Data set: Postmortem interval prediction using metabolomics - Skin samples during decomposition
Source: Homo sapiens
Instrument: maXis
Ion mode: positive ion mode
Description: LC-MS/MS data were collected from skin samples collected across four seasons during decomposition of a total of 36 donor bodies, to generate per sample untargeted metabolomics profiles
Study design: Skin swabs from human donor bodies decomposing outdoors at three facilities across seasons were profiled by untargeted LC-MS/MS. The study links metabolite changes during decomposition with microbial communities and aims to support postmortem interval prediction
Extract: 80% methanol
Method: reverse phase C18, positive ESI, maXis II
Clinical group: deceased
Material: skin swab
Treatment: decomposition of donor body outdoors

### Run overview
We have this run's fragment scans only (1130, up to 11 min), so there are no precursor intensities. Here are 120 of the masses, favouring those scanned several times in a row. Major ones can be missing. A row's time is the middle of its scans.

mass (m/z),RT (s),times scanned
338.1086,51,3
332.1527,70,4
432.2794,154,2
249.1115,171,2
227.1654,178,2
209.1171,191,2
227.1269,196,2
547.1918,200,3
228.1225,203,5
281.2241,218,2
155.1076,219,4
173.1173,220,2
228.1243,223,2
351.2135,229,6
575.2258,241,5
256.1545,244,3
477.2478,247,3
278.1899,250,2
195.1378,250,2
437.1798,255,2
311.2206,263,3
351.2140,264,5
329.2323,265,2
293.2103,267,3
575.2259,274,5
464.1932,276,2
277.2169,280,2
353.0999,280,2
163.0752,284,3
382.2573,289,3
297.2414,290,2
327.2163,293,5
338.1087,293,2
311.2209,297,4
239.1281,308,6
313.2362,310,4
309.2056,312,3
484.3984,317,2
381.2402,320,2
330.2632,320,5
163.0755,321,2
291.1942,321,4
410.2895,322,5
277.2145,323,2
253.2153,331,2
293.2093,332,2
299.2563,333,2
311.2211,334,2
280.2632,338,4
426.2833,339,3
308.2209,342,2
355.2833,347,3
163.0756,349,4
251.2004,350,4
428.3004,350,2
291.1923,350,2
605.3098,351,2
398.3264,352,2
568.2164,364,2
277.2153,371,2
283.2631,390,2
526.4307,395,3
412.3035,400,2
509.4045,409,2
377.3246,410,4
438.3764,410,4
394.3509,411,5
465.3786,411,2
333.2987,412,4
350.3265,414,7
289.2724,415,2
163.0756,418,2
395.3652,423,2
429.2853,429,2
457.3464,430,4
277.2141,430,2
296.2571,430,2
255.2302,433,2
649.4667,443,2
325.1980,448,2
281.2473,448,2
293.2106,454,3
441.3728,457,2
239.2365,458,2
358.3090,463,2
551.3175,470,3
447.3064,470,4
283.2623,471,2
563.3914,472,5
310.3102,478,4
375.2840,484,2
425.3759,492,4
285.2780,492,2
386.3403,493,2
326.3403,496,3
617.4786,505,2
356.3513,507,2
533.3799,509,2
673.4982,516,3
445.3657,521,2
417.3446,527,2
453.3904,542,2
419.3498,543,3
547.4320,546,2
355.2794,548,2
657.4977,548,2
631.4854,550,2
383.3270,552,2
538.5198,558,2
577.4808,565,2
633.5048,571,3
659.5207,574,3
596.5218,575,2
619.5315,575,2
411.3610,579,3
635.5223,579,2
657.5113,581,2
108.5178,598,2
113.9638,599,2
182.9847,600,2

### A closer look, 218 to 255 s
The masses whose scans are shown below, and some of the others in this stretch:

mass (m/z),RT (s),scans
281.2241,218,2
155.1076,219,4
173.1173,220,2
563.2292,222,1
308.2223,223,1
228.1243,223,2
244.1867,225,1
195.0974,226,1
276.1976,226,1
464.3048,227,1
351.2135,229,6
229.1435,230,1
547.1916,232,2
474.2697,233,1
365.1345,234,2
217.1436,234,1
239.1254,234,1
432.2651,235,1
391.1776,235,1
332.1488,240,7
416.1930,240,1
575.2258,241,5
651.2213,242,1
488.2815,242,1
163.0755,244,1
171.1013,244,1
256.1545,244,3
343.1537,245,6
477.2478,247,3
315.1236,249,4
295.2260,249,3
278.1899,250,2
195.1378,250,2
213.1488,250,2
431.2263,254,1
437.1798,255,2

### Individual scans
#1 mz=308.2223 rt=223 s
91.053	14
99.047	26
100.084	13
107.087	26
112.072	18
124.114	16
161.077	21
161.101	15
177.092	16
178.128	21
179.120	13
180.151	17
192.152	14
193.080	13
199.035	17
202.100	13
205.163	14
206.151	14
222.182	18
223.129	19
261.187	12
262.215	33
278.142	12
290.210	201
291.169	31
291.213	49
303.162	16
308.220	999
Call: C18H30NO3+; most likely C18H29NO3 as [M+H]+. No structure assigned. Estimated probability 0.81.
Fragment ions:
- 308.220: precursor
- 290.210: C18H28NO2+ (loss of H2O)
- 262.215: C17H28NO+ (loss of CH2O2)
- 261.187: C17H25O2+ (loss of CH5NO)
- 177.092: C11H13O2+
- 107.087: C8H11+
- 91.053: C7H7+
Chance of each structure for C18H29NO3 [M+H]+:
- 0.29 O=C(O)CC1(CN2CC3(CCCCC3)CC2=O)CCCCC1
- 0.71 none of these

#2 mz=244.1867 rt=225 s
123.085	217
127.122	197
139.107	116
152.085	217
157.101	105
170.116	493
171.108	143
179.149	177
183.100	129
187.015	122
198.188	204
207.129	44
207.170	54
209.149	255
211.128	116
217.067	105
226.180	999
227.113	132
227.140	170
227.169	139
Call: Precursor loses H2O + NH3 to 209.149. No confident formula. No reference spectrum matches.

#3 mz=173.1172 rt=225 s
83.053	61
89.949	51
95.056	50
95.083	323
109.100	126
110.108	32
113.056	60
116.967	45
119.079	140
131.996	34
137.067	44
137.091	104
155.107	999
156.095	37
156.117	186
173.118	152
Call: C9H17O3+; most likely C9H16O3 as [M+H]+. No structure assigned. Estimated probability 0.84.
Fragment ions:
- 173.118: precursor
- 155.107: C9H15O2+ (loss of H2O)
- 109.100: C8H13+ (loss of CH2O2 + H2O)
Chance of each structure for C9H16O3 [M+H]+:
- 0.12 FA 9:1+1O, O=CCCCCCCCC(=O)O
- 0.09 3-[(1R)-1-hydroxypropyl]-4-propan-2-yloxetan-2-one, CCC(O)C1C(=O)OC1C(C)C
- 0.06 8-oxo-nonanoic acid, CC(=O)CCCCCCC(=O)O
- 0.05 3-(hydroxymethyl)-4-methyl-5-propan-2-yloxolan-2-one, CC(C)C1OC(=O)C(CO)C1C
- 0.68 none of these

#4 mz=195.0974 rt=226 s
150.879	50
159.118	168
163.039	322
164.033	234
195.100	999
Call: Ion formula probably C9H16NaO3+. This ion alone may not settle the call.

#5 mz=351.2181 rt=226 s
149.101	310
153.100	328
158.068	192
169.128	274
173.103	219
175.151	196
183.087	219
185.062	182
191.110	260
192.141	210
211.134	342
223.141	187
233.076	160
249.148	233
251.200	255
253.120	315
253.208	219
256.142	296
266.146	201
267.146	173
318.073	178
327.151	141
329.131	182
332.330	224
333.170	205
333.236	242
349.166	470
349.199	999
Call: Ion formula probably C20H31O5+. A better scan would help confirm this.

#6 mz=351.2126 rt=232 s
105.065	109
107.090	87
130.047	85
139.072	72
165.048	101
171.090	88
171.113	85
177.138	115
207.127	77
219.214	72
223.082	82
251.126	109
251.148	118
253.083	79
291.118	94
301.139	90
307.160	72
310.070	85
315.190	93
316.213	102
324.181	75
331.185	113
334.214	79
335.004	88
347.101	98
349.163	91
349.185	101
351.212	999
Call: Ion formula probably C18H32NaO5+. A better scan would help confirm this.

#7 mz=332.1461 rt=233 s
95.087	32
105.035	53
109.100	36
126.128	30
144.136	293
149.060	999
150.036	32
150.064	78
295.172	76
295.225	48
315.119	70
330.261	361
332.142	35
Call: C18H22NO5+; most likely C18H18O5 as [M+NH4]+. No structure assigned. A better scan would help confirm this. Estimated probability 0.86.
Fragment ions:
- 149.060: C9H9O2+
- 105.035: C7H5O+
Chance of each structure for C18H18O5 [M+NH4]+:
- 0.43 Diethylene glycol dibenzoate, O=C(OCCOCCOC(=O)c1ccccc1)c1ccccc1
- 0.57 none of these

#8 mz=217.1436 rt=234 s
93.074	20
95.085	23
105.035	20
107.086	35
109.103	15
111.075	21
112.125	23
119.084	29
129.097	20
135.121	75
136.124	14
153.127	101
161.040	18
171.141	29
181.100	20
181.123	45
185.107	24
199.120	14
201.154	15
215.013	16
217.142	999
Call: C11H21O4+; most likely C11H20O4 as [M+H]+. No structure assigned.

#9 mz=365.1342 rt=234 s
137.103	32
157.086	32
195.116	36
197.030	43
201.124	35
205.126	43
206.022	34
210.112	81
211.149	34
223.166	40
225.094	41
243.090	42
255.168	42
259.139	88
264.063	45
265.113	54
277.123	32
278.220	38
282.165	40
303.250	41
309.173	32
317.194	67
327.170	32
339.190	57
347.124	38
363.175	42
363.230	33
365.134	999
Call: Ion formula probably C20H22NaO5+. This ion alone may not settle the call.

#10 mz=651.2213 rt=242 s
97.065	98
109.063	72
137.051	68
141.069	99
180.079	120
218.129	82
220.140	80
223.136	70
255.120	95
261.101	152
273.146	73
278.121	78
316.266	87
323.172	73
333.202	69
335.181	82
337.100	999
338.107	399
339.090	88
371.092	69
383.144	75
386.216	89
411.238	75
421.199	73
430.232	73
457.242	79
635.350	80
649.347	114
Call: Ion formula probably C36H36NaO10+. A better scan would help confirm this. Estimated probability 0.80.
Fragment ions:
- 457.242: C30H33O4+
- 339.090: C19H15O6+
- 97.065: C6H9O+

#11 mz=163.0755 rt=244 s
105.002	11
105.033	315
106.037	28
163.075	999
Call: Composition C10H11O2+; not identified further. Estimated probability 1.00.
Fragment ions:
- 163.075: precursor
- 105.033: C7H5O+ (loss of C3H6O)
Chance of each structure:
- 0.38 Allyl benzoate, C=CCOC(=O)c1ccccc1 as [M+H]+
- 0.11 Benzoylacetone, CC(=O)CC(=O)c1ccccc1 as [M+H]+
- 0.06 3-hydroxypropyl benzoate, O=C(OCCCO)c1ccccc1 as [M+H-H2O]+
- 0.45 none of these

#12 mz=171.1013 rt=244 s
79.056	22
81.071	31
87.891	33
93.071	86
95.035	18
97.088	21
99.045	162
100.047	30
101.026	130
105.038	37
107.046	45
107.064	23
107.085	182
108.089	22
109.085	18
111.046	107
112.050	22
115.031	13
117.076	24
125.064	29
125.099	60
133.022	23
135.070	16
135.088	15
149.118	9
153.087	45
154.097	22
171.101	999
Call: C9H15O3+; most likely C9H14O3 as [M+H]+. No structure assigned.

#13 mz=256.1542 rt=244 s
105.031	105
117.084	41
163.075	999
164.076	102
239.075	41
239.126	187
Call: C13H22NO4+; most likely C13H18O4 as [M+NH4]+. No structure assigned. Estimated probability 0.90. Class: Benzene and substituted derivatives. A better scan would help confirm this.
Fragment ions:
- 239.126: C13H19O4+ (loss of NH3)
- 163.075: C10H11O2+

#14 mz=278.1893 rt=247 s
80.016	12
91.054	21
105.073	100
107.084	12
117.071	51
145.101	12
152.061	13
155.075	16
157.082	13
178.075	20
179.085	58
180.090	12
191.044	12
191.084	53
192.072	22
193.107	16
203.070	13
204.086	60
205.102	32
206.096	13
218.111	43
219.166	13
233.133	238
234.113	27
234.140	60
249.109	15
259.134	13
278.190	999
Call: Composition C20H24N+; not identified further. Estimated probability 1.00. Class: Dibenzocycloheptenes.
Fragment ions:
- 278.190: precursor
- 233.133: C18H17+ (loss of C2H7N)
- 206.096: C15H12N+ (loss of C5H12)
- 205.102: C16H13+ (loss of C4H11N)
- 191.084: C15H11+ (loss of C5H13N)
- 179.085: C14H11+ (loss of C6H13N)
- 145.101: C11H13+
- 117.071: C9H9+
- 107.084: C8H11+
- 91.054: C7H7+

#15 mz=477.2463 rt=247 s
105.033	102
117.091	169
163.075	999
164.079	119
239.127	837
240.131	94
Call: Comes out with scan 13, and together they fit one molecule, C13H18O4, as [M+NH4]+ there and [2M+H]+ here. The ion is then C26H37O8+.
Fragment ions:
- 239.127: C13H19O4+
- 163.075: C10H11O2+
- 117.091: C6H13O2+
- 105.033: C7H5O+

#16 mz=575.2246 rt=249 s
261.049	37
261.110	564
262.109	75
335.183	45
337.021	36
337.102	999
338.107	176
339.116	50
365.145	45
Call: Ion formula probably C31H36NaO9+. Estimated probability 0.60.
Fragment ions:
- 337.102: C18H18NaO5+

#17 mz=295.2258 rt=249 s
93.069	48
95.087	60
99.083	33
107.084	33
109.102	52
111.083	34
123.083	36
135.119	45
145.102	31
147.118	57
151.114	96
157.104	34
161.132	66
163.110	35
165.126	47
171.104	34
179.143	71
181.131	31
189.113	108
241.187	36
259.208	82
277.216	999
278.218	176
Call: Composition C18H31O3+; not identified further. Estimated probability 1.00.
Fragment ions:
- 277.216: C18H29O2+ (loss of H2O)
- 259.208: C18H27O+ (loss of 2 H2O)
- 179.143: C12H19O+
- 165.126: C11H17O+
- 161.132: C12H17+
- 147.118: C11H15+
- 109.102: C8H13+
- 95.087: C7H11+
- 93.069: C7H9+

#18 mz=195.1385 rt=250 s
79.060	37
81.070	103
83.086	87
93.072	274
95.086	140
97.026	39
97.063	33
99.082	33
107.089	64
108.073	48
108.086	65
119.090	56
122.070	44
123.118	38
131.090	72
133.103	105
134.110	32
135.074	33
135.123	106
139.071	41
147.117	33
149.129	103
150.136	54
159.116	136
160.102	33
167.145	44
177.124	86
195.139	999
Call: Ion formula probably C12H19O2+.

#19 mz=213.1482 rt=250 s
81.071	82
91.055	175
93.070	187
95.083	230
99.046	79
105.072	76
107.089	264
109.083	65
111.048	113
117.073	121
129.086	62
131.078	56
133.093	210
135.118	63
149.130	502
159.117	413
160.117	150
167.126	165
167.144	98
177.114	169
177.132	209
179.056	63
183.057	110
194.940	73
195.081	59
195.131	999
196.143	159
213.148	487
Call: C12H21O3+; most likely C12H20O3 as [M+H]+. No structure assigned. Some main peaks are unassigned, so the spectrum may be mixed.

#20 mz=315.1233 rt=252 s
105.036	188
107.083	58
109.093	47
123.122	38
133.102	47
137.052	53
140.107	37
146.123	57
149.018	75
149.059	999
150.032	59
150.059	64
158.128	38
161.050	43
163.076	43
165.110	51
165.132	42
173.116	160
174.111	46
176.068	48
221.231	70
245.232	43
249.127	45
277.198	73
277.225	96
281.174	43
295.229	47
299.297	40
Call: [M+H]+ of C18H18O5; a weak lead is Diethylene glycol dibenzoate, O=C(OCCOCCOC(=O)c1ccccc1)c1ccccc1 or something close to it. Estimated probability 0.58.
Fragment ions:
- 163.076: C10H11O2+
- 149.059: C9H9O2+
- 133.102: C10H13+
Chance of each structure for C18H18O5 [M+H]+:
- 0.49 Diethylene glycol dibenzoate, O=C(OCCOCCOC(=O)c1ccccc1)c1ccccc1
- 0.51 none of these

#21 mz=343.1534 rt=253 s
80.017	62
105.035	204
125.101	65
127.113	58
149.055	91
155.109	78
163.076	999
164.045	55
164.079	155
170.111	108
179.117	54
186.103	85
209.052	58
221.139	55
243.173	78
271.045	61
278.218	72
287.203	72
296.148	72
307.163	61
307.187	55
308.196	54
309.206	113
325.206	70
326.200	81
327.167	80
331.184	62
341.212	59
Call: [M+H]+ of C20H22O5; best candidate, uncertain: Di(propylene glycol) dibenzoate, CC(COCC(C)OC(=O)c1ccccc1)OC(=O)c1ccccc1. Estimated probability 0.52.
Fragment ions:
- 243.173: C17H23O+ (loss of C3O4)
- 163.076: C10H11O2+
- 127.113: C8H15O+
- 105.035: C7H5O+
Chance of each structure for C20H22O5 [M+H]+:
- 0.52 Di(propylene glycol) dibenzoate, CC(COCC(C)OC(=O)c1ccccc1)OC(=O)c1ccccc1
- 0.09 3-(3-benzoyloxypropoxy)propyl benzoate, O=C(OCCCOCCCOC(=O)c1ccccc1)c1ccccc1
- 0.05 2-(2-benzoyloxypropoxy)propyl benzoate, CC(COC(=O)c1ccccc1)OCC(C)OC(=O)c1ccccc1
- 0.34 none of these

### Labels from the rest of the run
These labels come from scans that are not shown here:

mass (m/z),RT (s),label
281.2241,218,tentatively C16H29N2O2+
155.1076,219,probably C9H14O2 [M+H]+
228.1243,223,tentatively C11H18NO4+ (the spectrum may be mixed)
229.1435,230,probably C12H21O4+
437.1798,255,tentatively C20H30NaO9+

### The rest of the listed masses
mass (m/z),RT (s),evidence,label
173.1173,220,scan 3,probably C9H16O3 [M+H]+
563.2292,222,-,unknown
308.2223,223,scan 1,probably C18H29NO3 [M+H]+
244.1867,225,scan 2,unknown
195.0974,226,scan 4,tentatively C9H16NaO3+
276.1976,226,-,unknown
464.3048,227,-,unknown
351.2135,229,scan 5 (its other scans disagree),tentatively C20H31O5+
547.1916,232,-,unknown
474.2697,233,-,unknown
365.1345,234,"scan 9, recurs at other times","tentatively C20H22NaO5+ (perhaps background, or a peak's tail)"
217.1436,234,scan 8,probably C11H20O4 [M+H]+
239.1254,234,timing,probably [M+Na]+ of the molecule that gives 217.1436 (C11H20O4)
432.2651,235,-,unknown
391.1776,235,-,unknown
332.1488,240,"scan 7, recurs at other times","probably C18H18O5 [M+NH4]+ (perhaps background, or a peak's tail)"
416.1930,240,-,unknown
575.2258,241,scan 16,tentatively C31H36NaO9+
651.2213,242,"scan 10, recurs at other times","tentatively C36H36NaO10+ (perhaps background, or a peak's tail)"
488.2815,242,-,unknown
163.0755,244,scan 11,C10H11O2+
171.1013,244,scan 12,probably C9H14O3 [M+H]+
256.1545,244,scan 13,probably C13H18O4 [M+NH4]+
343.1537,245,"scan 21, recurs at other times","tentatively Di(propylene glycol) dibenzoate, C20H22O5 [M+H]+, usually a lab contaminant (perhaps background, or a peak's tail)"
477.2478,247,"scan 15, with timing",probably [2M+H]+ of the molecule that gives 256.1545 (C13H18O4)
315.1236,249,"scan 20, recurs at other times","tentatively Diethylene glycol dibenzoate or an isomer, C18H18O5 [M+H]+, usually a lab contaminant (perhaps background, or a peak's tail)"
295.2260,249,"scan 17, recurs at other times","C18H31O3+ (perhaps background, or a peak's tail)"
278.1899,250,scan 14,C20H24N+
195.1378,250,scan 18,tentatively C12H19O2+
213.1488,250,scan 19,probably C12H20O3 [M+H]+ (the spectrum may be mixed)
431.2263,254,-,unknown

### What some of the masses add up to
- At 234 s, 2 masses probably come from one molecule, C11H20O4: 217.1436 [M+H]+ and 239.1254 [M+Na]+.
- At 244 s, 2 masses probably come from one molecule, C13H18O4: 256.1545 [M+NH4]+ and 477.2478 [2M+H]+.